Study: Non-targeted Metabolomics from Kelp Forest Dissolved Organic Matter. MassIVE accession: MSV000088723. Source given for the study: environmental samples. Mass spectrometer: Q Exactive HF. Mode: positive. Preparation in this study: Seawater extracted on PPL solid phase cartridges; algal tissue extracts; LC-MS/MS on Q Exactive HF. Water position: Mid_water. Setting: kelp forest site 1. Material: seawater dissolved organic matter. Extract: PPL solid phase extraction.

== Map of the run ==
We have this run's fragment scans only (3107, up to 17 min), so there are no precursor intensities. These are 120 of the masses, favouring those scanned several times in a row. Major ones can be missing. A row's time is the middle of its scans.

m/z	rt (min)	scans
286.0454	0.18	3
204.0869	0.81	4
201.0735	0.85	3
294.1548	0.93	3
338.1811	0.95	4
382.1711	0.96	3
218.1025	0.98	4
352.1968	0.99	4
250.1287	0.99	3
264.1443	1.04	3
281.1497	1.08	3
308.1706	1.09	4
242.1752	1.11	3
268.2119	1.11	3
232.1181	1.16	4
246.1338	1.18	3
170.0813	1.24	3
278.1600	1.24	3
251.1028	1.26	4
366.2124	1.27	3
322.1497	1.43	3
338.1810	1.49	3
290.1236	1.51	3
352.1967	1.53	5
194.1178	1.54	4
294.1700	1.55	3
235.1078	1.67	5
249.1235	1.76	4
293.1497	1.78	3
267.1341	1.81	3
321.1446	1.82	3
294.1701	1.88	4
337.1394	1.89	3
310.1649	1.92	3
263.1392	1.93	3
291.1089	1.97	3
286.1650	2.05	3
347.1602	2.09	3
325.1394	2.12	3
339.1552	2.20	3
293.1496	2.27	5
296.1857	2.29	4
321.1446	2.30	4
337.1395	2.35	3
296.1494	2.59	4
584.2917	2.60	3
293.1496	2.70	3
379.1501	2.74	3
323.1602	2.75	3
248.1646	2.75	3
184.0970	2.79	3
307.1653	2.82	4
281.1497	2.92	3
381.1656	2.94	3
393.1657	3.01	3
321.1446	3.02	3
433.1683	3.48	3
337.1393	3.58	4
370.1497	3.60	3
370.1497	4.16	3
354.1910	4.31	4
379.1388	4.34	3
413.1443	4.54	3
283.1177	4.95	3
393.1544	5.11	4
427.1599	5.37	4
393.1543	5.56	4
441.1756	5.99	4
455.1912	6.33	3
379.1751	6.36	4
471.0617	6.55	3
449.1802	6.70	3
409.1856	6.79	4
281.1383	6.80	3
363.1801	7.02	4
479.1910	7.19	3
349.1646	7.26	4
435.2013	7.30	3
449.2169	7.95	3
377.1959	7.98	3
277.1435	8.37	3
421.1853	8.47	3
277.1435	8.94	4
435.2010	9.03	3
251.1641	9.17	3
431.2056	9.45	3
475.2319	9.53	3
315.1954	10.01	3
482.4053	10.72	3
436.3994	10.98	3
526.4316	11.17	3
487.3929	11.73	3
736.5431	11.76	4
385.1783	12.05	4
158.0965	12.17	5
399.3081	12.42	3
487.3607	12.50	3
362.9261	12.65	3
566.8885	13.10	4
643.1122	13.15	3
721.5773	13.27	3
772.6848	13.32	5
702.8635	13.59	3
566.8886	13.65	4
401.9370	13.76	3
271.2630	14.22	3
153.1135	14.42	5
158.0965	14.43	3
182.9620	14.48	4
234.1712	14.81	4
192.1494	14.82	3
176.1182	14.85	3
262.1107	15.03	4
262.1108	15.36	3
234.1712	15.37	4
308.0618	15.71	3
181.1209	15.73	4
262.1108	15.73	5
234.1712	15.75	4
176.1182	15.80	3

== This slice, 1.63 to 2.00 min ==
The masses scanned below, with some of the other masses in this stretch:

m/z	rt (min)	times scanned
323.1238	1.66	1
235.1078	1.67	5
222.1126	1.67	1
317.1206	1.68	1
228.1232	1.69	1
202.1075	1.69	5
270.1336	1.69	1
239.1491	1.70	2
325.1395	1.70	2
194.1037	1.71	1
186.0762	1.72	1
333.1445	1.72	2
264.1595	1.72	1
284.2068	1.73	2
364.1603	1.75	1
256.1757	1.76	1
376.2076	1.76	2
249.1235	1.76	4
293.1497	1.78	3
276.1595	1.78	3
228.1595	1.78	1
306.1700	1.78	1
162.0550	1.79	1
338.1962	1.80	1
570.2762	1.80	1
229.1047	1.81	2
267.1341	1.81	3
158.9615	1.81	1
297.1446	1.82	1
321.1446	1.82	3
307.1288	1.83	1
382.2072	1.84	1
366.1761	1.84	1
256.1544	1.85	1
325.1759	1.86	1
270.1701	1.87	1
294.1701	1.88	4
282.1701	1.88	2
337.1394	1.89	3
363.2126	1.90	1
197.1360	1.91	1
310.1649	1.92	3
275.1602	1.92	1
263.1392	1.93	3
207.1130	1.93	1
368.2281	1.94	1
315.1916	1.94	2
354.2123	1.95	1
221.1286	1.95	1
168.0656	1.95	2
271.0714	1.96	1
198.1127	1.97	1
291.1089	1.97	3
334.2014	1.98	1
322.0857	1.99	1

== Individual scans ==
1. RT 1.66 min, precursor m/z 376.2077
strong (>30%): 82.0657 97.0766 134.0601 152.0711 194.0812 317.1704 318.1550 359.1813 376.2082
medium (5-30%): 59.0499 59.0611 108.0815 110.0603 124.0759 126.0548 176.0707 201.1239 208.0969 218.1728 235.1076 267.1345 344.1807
Tentative composition C16H30N3O7+.
Peaks: 59.0499 = C3H7O+; 59.0611 = C2H7N2+; 82.0657 = C5H8N+; 97.0766 = C5H9N2+; 108.0815 = C7H10N+; 110.0603 = C6H8NO+; 124.0759 = C7H10NO+; 126.0548 = C6H8NO2+; 134.0601 = C8H8NO+; 152.0711 = C8H10NO2+; 176.0707 = C10H10NO2+; 194.0812 = C10H12NO3+; 201.1239 = C9H17N2O3+; 267.1345 = C13H19N2O4+; 317.1704 = C14H25N2O6+; 318.1550 = C14H24NO7+; 359.1813 = C16H27N2O7+; 376.2082 = precursor

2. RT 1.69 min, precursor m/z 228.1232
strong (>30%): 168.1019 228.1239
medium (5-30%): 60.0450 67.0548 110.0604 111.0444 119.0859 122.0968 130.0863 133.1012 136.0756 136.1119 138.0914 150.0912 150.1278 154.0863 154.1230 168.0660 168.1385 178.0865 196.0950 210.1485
Ion formula C11H18NO4+; adduct and structure open.
Peaks: 60.0450 = C2H6NO+; 67.0548 = C5H7+; 110.0604 = C6H8NO+; 111.0444 = C6H7O2+; 119.0859 = C9H11+; 122.0968 = C8H12N+; 130.0863 = C6H12NO2+; 133.1012 = C10H13+; 136.0756 = C8H10NO+; 136.1119 = C9H14N+; 138.0914 = C8H12NO+; 150.0912 = C9H12NO+; 150.1278 = C10H16N+; 154.0863 = C8H12NO2+; 154.1230 = C9H16NO+; 168.0660 = C8H10NO3+; 168.1019 = C9H14NO2+; 178.0865 = C10H12NO2+; 228.1239 = precursor

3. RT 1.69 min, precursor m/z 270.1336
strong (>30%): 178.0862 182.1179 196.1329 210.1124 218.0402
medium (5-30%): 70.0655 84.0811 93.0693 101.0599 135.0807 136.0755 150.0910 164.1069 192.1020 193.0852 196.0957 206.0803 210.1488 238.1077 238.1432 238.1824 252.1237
Mass differences fit H2O to 252.1237, CH4O to 238.1077, C2H4O2 to 210.1124, C2H2O3 to 196.1329. Fragments with one fitting formula: 164.1069 C10H14NO+, 136.0755 C8H10NO+, 135.0807 C9H11O+, 101.0599 C5H9O2+, 84.0811 C5H10N+, 70.0655 C4H8N+.

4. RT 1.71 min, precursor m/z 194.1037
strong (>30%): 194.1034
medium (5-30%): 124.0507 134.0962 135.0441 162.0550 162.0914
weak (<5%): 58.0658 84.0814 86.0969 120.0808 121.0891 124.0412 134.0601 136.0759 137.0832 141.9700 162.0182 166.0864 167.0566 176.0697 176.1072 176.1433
C8H12N5O+; most likely C8H11N5O as [M+H]+. No structure assigned.

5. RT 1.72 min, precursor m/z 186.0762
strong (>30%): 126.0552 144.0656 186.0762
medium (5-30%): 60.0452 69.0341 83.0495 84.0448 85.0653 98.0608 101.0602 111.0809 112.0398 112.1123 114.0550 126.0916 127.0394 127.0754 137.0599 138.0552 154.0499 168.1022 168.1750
Ion formula C8H12NO4+; adduct and structure open.
Peaks: 60.0452 = C2H6NO+; 69.0341 = C4H5O+; 83.0495 = C5H7O+; 84.0448 = C4H6NO+; 85.0653 = C5H9O+; 98.0608 = C5H8NO+; 101.0602 = C5H9O2+; 111.0809 = C7H11O+; 112.0398 = C5H6NO2+; 114.0550 = C5H8NO2+; 126.0552 = C6H8NO2+; 127.0394 = C6H7O3+; 127.0754 = C7H11O2+; 138.0552 = C7H8NO2+; 144.0656 = C6H10NO3+; 154.0499 = C7H8NO3+; 186.0762 = precursor

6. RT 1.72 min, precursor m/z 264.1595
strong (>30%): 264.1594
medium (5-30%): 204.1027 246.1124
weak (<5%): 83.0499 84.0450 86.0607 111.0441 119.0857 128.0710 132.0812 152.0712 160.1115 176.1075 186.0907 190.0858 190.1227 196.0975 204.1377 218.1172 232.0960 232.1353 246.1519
C15H22NO3+; most likely C15H21NO3 as [M+H]+. No structure assigned.
Peaks: 83.0499 = C5H7O+; 84.0450 = C4H6NO+; 86.0607 = C4H8NO+; 111.0441 = C6H7O2+; 119.0857 = C9H11+; 128.0710 = C6H10NO2+; 132.0812 = C9H10N+; 152.0712 = C8H10NO2+; 160.1115 = C11H14N+; 176.1075 = C11H14NO+; 186.0907 = C12H12NO+; 190.0858 = C11H12NO2+; 190.1227 = C12H16NO+; 196.0975 = C10H14NO3+; 204.1027 = C12H14NO2+; 204.1377 = C13H18NO+; 218.1172 = C13H16NO2+; 264.1594 = precursor

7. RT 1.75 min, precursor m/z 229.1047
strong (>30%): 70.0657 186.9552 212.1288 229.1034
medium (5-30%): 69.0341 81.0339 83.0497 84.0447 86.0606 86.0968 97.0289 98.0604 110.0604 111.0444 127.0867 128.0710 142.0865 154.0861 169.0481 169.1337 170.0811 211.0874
Fragments with one fitting formula: 170.0811 C8H12NO3+, 154.0861 C8H12NO2+, 127.0867 C6H11N2O+, 110.0604 C6H8NO+, 98.0604 C5H8NO+, 86.0968 C5H12N+, 86.0606 C4H8NO+, 84.0447 C4H6NO+, 70.0657 C4H8N+.

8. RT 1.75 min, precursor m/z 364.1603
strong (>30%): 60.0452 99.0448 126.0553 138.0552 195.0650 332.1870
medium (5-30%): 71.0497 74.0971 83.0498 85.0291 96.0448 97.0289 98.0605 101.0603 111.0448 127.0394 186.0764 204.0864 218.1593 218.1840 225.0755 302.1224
C15H26NO9+; most likely C15H25NO9 as [M+H]+. No structure assigned.
Peaks: 60.0452 = C2H6NO+; 71.0497 = C4H7O+; 74.0971 = C4H12N+; 83.0498 = C5H7O+; 85.0291 = C4H5O2+; 96.0448 = C5H6NO+; 97.0289 = C5H5O2+; 98.0605 = C5H8NO+; 99.0448 = C5H7O2+; 101.0603 = C5H9O2+; 111.0448 = C6H7O2+; 126.0553 = C6H8NO2+; 127.0394 = C6H7O3+; 138.0552 = C7H8NO2+; 186.0764 = C8H12NO4+; 195.0650 = C10H11O4+; 204.0864 = C8H14NO5+
Possible structures for C15H27NO10 [M+H-H2O]+ (probability): COC1OC(CO)C(OC2OC(C)C(O)C(O)C2O)C(O)C1NC(C)=O, p=0.06; alpha-Fucp-(1->3)-GlcpNAcOMe, COC1OC(CO)C(O)C(OC2OC(C)C(O)C(O)C2O)C1NC(C)=O, p=0.04; none of these, p=0.90

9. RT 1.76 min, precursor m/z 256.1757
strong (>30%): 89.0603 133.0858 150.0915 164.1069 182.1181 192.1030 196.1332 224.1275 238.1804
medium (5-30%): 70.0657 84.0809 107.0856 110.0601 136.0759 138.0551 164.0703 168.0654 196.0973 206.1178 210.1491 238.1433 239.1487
Ion formula C10H26NO6+; adduct and structure open. This scan alone may not settle the call.

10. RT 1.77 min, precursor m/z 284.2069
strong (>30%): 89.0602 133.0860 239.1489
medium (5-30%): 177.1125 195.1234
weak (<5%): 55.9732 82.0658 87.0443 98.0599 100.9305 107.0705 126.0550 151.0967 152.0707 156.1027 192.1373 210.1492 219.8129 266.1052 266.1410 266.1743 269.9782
[M+NH4]+ of C12H26O6; best candidate, uncertain: 3,6,9,12,15-Pentaoxaheptadecan-1-ol, CCOCCOCCOCCOCCOCCO.
Peaks: 89.0602 = C4H9O2+; 133.0860 = C6H13O3+; 151.0967 = C6H15O4+; 195.1234 = C8H19O5+; 239.1489 = C10H23O6+
Possible structures for C12H26O6 [M+NH4]+ (probability): 3,6,9,12,15-Pentaoxaheptadecan-1-ol, CCOCCOCCOCCOCCOCCO, p=0.54; none of these, p=0.46

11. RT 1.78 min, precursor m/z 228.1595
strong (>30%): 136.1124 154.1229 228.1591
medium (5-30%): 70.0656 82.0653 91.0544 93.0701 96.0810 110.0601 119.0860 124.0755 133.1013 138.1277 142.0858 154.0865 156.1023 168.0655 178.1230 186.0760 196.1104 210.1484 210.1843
C12H22NO3+; most likely C12H21NO3 as [M+H]+. No structure assigned.
Peaks: 70.0656 = C4H8N+; 82.0653 = C5H8N+; 91.0544 = C7H7+; 93.0701 = C7H9+; 96.0810 = C6H10N+; 110.0601 = C6H8NO+; 119.0860 = C9H11+; 124.0755 = C7H10NO+; 133.1013 = C10H13+; 136.1124 = C9H14N+; 138.1277 = C9H16N+; 142.0858 = C7H12NO2+; 154.0865 = C8H12NO2+; 154.1229 = C9H16NO+; 156.1023 = C8H14NO2+; 178.1230 = C11H16NO+; 196.1104 = C11H16O3+•; 210.1484 = C12H20NO2+; 228.1591 = precursor

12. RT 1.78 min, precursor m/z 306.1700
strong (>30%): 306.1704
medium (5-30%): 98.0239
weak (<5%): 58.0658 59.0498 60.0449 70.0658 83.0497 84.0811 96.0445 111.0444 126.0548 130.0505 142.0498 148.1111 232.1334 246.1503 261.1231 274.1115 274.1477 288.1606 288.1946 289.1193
Ion formula C17H24NO4+; adduct and structure open.
Peaks: 58.0658 = C3H8N+; 59.0498 = C3H7O+; 60.0449 = C2H6NO+; 70.0658 = C4H8N+; 83.0497 = C5H7O+; 84.0811 = C5H10N+; 96.0445 = C5H6NO+; 98.0239 = C4H4NO2+; 111.0444 = C6H7O2+; 126.0548 = C6H8NO2+; 130.0505 = C5H8NO3+; 142.0498 = C6H8NO3+; 232.1334 = C14H18NO2+; 246.1503 = C15H20NO2+; 288.1606 = C17H22NO3+; 306.1704 = precursor

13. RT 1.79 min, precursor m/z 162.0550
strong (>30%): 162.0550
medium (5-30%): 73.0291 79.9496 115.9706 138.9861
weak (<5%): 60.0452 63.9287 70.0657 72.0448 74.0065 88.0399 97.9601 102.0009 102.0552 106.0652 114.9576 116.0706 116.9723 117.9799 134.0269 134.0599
Tentative composition C9H8NO2+.

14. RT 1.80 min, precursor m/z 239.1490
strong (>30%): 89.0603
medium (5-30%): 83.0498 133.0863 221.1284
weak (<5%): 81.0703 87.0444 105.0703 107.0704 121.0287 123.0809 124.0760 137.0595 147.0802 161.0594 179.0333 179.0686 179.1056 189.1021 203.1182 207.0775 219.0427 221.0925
Ion formula C10H23O6+; adduct and structure open. Possibly formed in the source.
Peaks: 83.0498 = C5H7O+; 89.0603 = C4H9O2+; 133.0863 = C6H13O3+

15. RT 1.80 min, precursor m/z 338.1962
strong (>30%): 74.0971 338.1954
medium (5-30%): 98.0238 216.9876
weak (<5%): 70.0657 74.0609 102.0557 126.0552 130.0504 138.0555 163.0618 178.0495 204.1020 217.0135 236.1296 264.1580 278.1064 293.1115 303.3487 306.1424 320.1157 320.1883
C18H28NO5+; most likely C18H27NO5 as [M+H]+. No structure assigned.
Peaks: 70.0657 = C4H8N+; 74.0609 = C3H8NO+; 74.0971 = C4H12N+; 98.0238 = C4H4NO2+; 102.0557 = C4H8NO2+; 126.0552 = C6H8NO2+; 130.0504 = C5H8NO3+; 138.0555 = C7H8NO2+; 178.0495 = C9H8NO3+; 204.1020 = C12H14NO2+; 338.1954 = precursor
Possible structures for C18H27NO5 [M+H]+ (probability): Propanidid, CCCOC(=O)Cc1ccc(OCC(=O)N(CC)CC)c(OC)c1, p=0.25; CC1CC(C2CCC3N2CC(O)CCC32CC(C)C(=O)O2)OC1=O, p=0.13; Tuberospironine, CC1CC(C2CCC3N2CCCCC32OC(=O)C(C)C2O)OC1=O, p=0.07; none of these, p=0.55

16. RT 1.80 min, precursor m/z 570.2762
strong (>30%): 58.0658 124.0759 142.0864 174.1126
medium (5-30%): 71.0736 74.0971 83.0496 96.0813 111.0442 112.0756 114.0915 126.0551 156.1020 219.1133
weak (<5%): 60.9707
Fragments with one fitting formula: 174.1126 C8H16NO3+, 156.1020 C8H14NO2+, 142.0864 C7H12NO2+, 126.0551 C6H8NO2+, 124.0759 C7H10NO+, 114.0915 C6H12NO+, 112.0756 C6H10NO+, 111.0442 C6H7O2+, 96.0813 C6H10N+, 83.0496 C5H7O+.

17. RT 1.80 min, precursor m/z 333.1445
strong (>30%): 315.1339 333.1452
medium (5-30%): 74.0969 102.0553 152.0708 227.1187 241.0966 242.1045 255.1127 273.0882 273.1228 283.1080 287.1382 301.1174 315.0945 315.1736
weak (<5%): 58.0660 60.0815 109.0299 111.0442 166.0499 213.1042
C17H21N2O5+; most likely C17H20N2O5 as [M+H]+. No structure assigned.
Peaks: 58.0660 = C3H8N+; 60.0815 = C3H10N+; 74.0969 = C4H12N+; 102.0553 = C4H8NO2+; 111.0442 = C6H7O2+; 152.0708 = C8H10NO2+; 166.0499 = C8H8NO3+; 227.1187 = C14H15N2O+; 241.0966 = C14H13N2O2+; 242.1045 = C14H14N2O2+•; 255.1127 = C15H15N2O2+; 273.0882 = C14H13N2O4+; 283.1080 = C16H15N2O3+; 315.1339 = C17H19N2O4+; 333.1452 = precursor

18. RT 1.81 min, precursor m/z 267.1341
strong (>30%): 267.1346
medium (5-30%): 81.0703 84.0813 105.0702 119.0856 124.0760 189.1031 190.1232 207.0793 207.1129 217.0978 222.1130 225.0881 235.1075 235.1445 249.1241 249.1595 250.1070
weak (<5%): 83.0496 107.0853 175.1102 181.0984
Ion formula C13H19N2O4+; adduct and structure open.
Peaks: 81.0703 = C6H9+; 83.0496 = C5H7O+; 84.0813 = C5H10N+; 105.0702 = C8H9+; 107.0853 = C8H11+; 119.0856 = C9H11+; 124.0760 = C7H10NO+; 181.0984 = C9H13N2O2+; 189.1031 = C11H13N2O+; 190.1232 = C12H16NO+; 207.1129 = C11H15N2O2+; 217.0978 = C12H13N2O2+; 222.1130 = C12H16NO3+; 225.0881 = C10H13N2O4+; 235.1075 = C12H15N2O3+; 249.1241 = C13H17N2O3+; 250.1070 = C13H16NO4+; 267.1346 = precursor

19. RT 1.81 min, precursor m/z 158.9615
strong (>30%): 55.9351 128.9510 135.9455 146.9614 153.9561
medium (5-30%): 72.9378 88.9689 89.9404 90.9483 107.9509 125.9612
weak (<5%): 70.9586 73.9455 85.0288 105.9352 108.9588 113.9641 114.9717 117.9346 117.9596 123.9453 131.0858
Likely salt cluster ion.

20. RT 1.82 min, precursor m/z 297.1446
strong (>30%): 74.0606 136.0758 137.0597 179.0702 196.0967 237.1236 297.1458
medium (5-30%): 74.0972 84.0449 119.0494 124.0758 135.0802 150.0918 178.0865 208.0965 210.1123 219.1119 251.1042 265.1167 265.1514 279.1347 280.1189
C14H21N2O5+; most likely C14H20N2O5 as [M+H]+. No structure assigned.
Peaks: 74.0606 = C3H8NO+; 74.0972 = C4H12N+; 84.0449 = C4H6NO+; 119.0494 = C8H7O+; 124.0758 = C7H10NO+; 135.0802 = C9H11O+; 136.0758 = C8H10NO+; 137.0597 = C8H9O2+; 150.0918 = C9H12NO+; 178.0865 = C10H12NO2+; 179.0702 = C10H11O3+; 196.0967 = C10H14NO3+; 208.0965 = C11H14NO3+; 210.1123 = C11H16NO3+; 237.1236 = C12H17N2O3+; 279.1347 = C14H19N2O4+; 280.1189 = C14H18NO5+; 297.1458 = precursor

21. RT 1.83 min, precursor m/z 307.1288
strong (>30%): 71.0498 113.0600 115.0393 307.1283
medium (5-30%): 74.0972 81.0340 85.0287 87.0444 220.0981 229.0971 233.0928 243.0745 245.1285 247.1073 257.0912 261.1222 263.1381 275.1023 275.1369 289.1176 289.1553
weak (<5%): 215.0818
Ion formula C15H19N2O5+; adduct and structure open.
Peaks: 71.0498 = C4H7O+; 74.0972 = C4H12N+; 81.0340 = C5H5O+; 85.0287 = C4H5O2+; 87.0444 = C4H7O2+; 113.0600 = C6H9O2+; 115.0393 = C5H7O3+; 215.0818 = C12H11N2O2+; 220.0981 = C12H14NO3+; 229.0971 = C13H13N2O2+; 233.0928 = C12H13N2O3+; 245.1285 = C14H17N2O2+; 247.1073 = C13H15N2O3+; 275.1023 = C14H15N2O4+; 307.1283 = precursor

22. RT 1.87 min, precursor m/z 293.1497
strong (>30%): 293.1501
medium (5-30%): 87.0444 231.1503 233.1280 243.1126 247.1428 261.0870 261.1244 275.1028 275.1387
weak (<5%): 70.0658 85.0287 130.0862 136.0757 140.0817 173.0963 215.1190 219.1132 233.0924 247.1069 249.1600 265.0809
Ion formula C15H21N2O4+; adduct and structure open.
Peaks: 70.0658 = C4H8N+; 85.0287 = C4H5O2+; 87.0444 = C4H7O2+; 130.0862 = C6H12NO2+; 136.0757 = C8H10NO+; 173.0963 = C12H13O+; 215.1190 = C13H15N2O+; 219.1132 = C12H15N2O2+; 231.1503 = C14H19N2O+; 233.0924 = C12H13N2O3+; 233.1280 = C13H17N2O2+; 243.1126 = C14H15N2O2+; 249.1600 = C14H21N2O2+; 261.1244 = C14H17N2O3+; 275.1387 = C15H19N2O3+; 293.1501 = precursor
Possible structures for C15H20N2O4 [M+H]+ (probability): COC(O)C1(C)C(C#N)=C(N)OC2=C1C(=O)CC(C)(C)C2, p=0.30; none of these, p=0.70

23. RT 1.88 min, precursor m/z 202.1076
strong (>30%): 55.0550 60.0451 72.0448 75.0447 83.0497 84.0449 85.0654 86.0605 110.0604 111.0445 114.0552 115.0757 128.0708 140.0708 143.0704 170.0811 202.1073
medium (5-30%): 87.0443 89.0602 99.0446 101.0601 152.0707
Ion formula C9H16NO4+; adduct and structure open.
Peaks: 55.0550 = C4H7+; 60.0451 = C2H6NO+; 72.0448 = C3H6NO+; 75.0447 = C3H7O2+; 83.0497 = C5H7O+; 84.0449 = C4H6NO+; 85.0654 = C5H9O+; 86.0605 = C4H8NO+; 87.0443 = C4H7O2+; 89.0602 = C4H9O2+; 99.0446 = C5H7O2+; 101.0601 = C5H9O2+; 110.0604 = C6H8NO+; 111.0445 = C6H7O2+; 114.0552 = C5H8NO2+; 115.0757 = C6H11O2+; 128.0708 = C6H10NO2+; 140.0708 = C7H10NO2+; 143.0704 = C7H11O3+; 152.0707 = C8H10NO2+; 170.0811 = C8H12NO3+; 202.1073 = precursor

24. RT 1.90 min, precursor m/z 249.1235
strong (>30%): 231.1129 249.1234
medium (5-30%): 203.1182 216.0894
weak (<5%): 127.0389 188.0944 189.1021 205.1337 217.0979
Ion formula C13H17N2O3+; adduct and structure open.
Peaks: 203.1182 = C12H15N2O+; 216.0894 = C12H12N2O2+•; 217.0979 = C12H13N2O2+; 231.1129 = C13H15N2O2+; 249.1234 = precursor

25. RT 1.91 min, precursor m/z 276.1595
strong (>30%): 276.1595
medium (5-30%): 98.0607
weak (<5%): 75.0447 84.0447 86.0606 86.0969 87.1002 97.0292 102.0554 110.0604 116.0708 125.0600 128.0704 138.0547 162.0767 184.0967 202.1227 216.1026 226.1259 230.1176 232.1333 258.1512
Ion formula C16H22NO3+; adduct and structure open.
Peaks: 75.0447 = C3H7O2+; 84.0447 = C4H6NO+; 86.0606 = C4H8NO+; 86.0969 = C5H12N+; 97.0292 = C5H5O2+; 98.0607 = C5H8NO+; 102.0554 = C4H8NO2+; 110.0604 = C6H8NO+; 116.0708 = C5H10NO2+; 125.0600 = C7H9O2+; 128.0704 = C6H10NO2+; 138.0547 = C7H8NO2+; 184.0967 = C9H14NO3+; 202.1227 = C13H16NO+; 216.1026 = C13H14NO2+; 230.1176 = C14H16NO2+; 232.1333 = C14H18NO2+; 276.1595 = precursor

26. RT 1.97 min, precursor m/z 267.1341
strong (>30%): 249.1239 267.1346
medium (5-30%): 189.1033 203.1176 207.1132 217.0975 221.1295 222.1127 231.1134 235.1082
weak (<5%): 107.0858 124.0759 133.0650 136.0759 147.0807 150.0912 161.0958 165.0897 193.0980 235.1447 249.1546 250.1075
Ion formula C13H19N2O4+; adduct and structure open.
Peaks: 107.0858 = C8H11+; 124.0759 = C7H10NO+; 133.0650 = C9H9O+; 136.0759 = C8H10NO+; 147.0807 = C10H11O+; 150.0912 = C9H12NO+; 161.0958 = C11H13O+; 189.1033 = C11H13N2O+; 193.0980 = C10H13N2O2+; 203.1176 = C12H15N2O+; 207.1132 = C11H15N2O2+; 217.0975 = C12H13N2O2+; 221.1295 = C12H17N2O2+; 222.1127 = C12H16NO3+; 231.1134 = C13H15N2O2+; 235.1082 = C12H15N2O3+; 249.1239 = C13H17N2O3+; 250.1075 = C13H16NO4+; 267.1346 = precursor
Possible structures for C13H18N2O4 [M+H]+ (probability): jenamidine B, CC(=CC(C)O)C1=CC(=O)N2CCCC(=O)C2(O)N1, p=0.08; 2-(4-aminobutanoylamino)-3-(4-hydroxyphenyl)propanoic acid, NCCCC(=O)NC(Cc1ccc(O)cc1)C(=O)O, p=0.06; none of these, p=0.86

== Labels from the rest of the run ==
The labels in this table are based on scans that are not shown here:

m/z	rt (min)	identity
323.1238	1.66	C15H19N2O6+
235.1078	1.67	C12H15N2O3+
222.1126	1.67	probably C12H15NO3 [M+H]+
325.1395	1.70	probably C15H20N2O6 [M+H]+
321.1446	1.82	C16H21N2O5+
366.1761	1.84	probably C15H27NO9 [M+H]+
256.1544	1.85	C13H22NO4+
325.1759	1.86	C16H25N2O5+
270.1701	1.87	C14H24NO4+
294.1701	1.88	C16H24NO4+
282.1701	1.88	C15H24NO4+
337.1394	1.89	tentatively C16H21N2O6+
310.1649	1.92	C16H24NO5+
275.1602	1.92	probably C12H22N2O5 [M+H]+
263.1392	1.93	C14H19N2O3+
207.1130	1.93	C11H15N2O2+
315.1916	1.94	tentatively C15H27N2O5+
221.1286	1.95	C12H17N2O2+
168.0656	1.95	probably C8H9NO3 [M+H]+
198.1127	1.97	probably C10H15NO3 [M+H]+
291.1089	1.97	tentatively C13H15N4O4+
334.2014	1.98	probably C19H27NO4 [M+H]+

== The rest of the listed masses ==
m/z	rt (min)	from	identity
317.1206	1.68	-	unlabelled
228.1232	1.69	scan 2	C11H18NO4+
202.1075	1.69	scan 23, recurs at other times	C9H16NO4+ (perhaps background, or a peak's tail)
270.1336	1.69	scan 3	unlabelled
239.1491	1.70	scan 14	C10H23O6+
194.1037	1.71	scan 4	probably C8H11N5O [M+H]+
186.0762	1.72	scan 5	C8H12NO4+
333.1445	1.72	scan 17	probably C17H20N2O5 [M+H]+
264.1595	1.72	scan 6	probably C15H21NO3 [M+H]+
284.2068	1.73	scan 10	tentatively 3,6,9,12,15-Pentaoxaheptadecan-1-ol, C12H26O6 [M+NH4]+, usually a lab contaminant
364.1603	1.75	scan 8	probably C15H25NO9 [M+H]+
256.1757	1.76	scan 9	probably C10H26NO6+
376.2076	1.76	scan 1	tentatively C16H30N3O7+
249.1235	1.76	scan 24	C13H17N2O3+
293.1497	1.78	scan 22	C15H21N2O4+
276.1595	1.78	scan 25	C16H22NO3+
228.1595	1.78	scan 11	probably C12H21NO3 [M+H]+
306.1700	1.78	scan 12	C17H24NO4+
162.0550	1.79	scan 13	tentatively C9H8NO2+
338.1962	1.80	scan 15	probably C18H27NO5 [M+H]+
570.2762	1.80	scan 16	unlabelled
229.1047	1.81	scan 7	unlabelled
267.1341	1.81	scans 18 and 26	C13H19N2O4+
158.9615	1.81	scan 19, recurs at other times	probably a salt cluster ion (perhaps background, or a peak's tail)
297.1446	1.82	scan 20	probably C14H20N2O5 [M+H]+
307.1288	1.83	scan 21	C15H19N2O5+
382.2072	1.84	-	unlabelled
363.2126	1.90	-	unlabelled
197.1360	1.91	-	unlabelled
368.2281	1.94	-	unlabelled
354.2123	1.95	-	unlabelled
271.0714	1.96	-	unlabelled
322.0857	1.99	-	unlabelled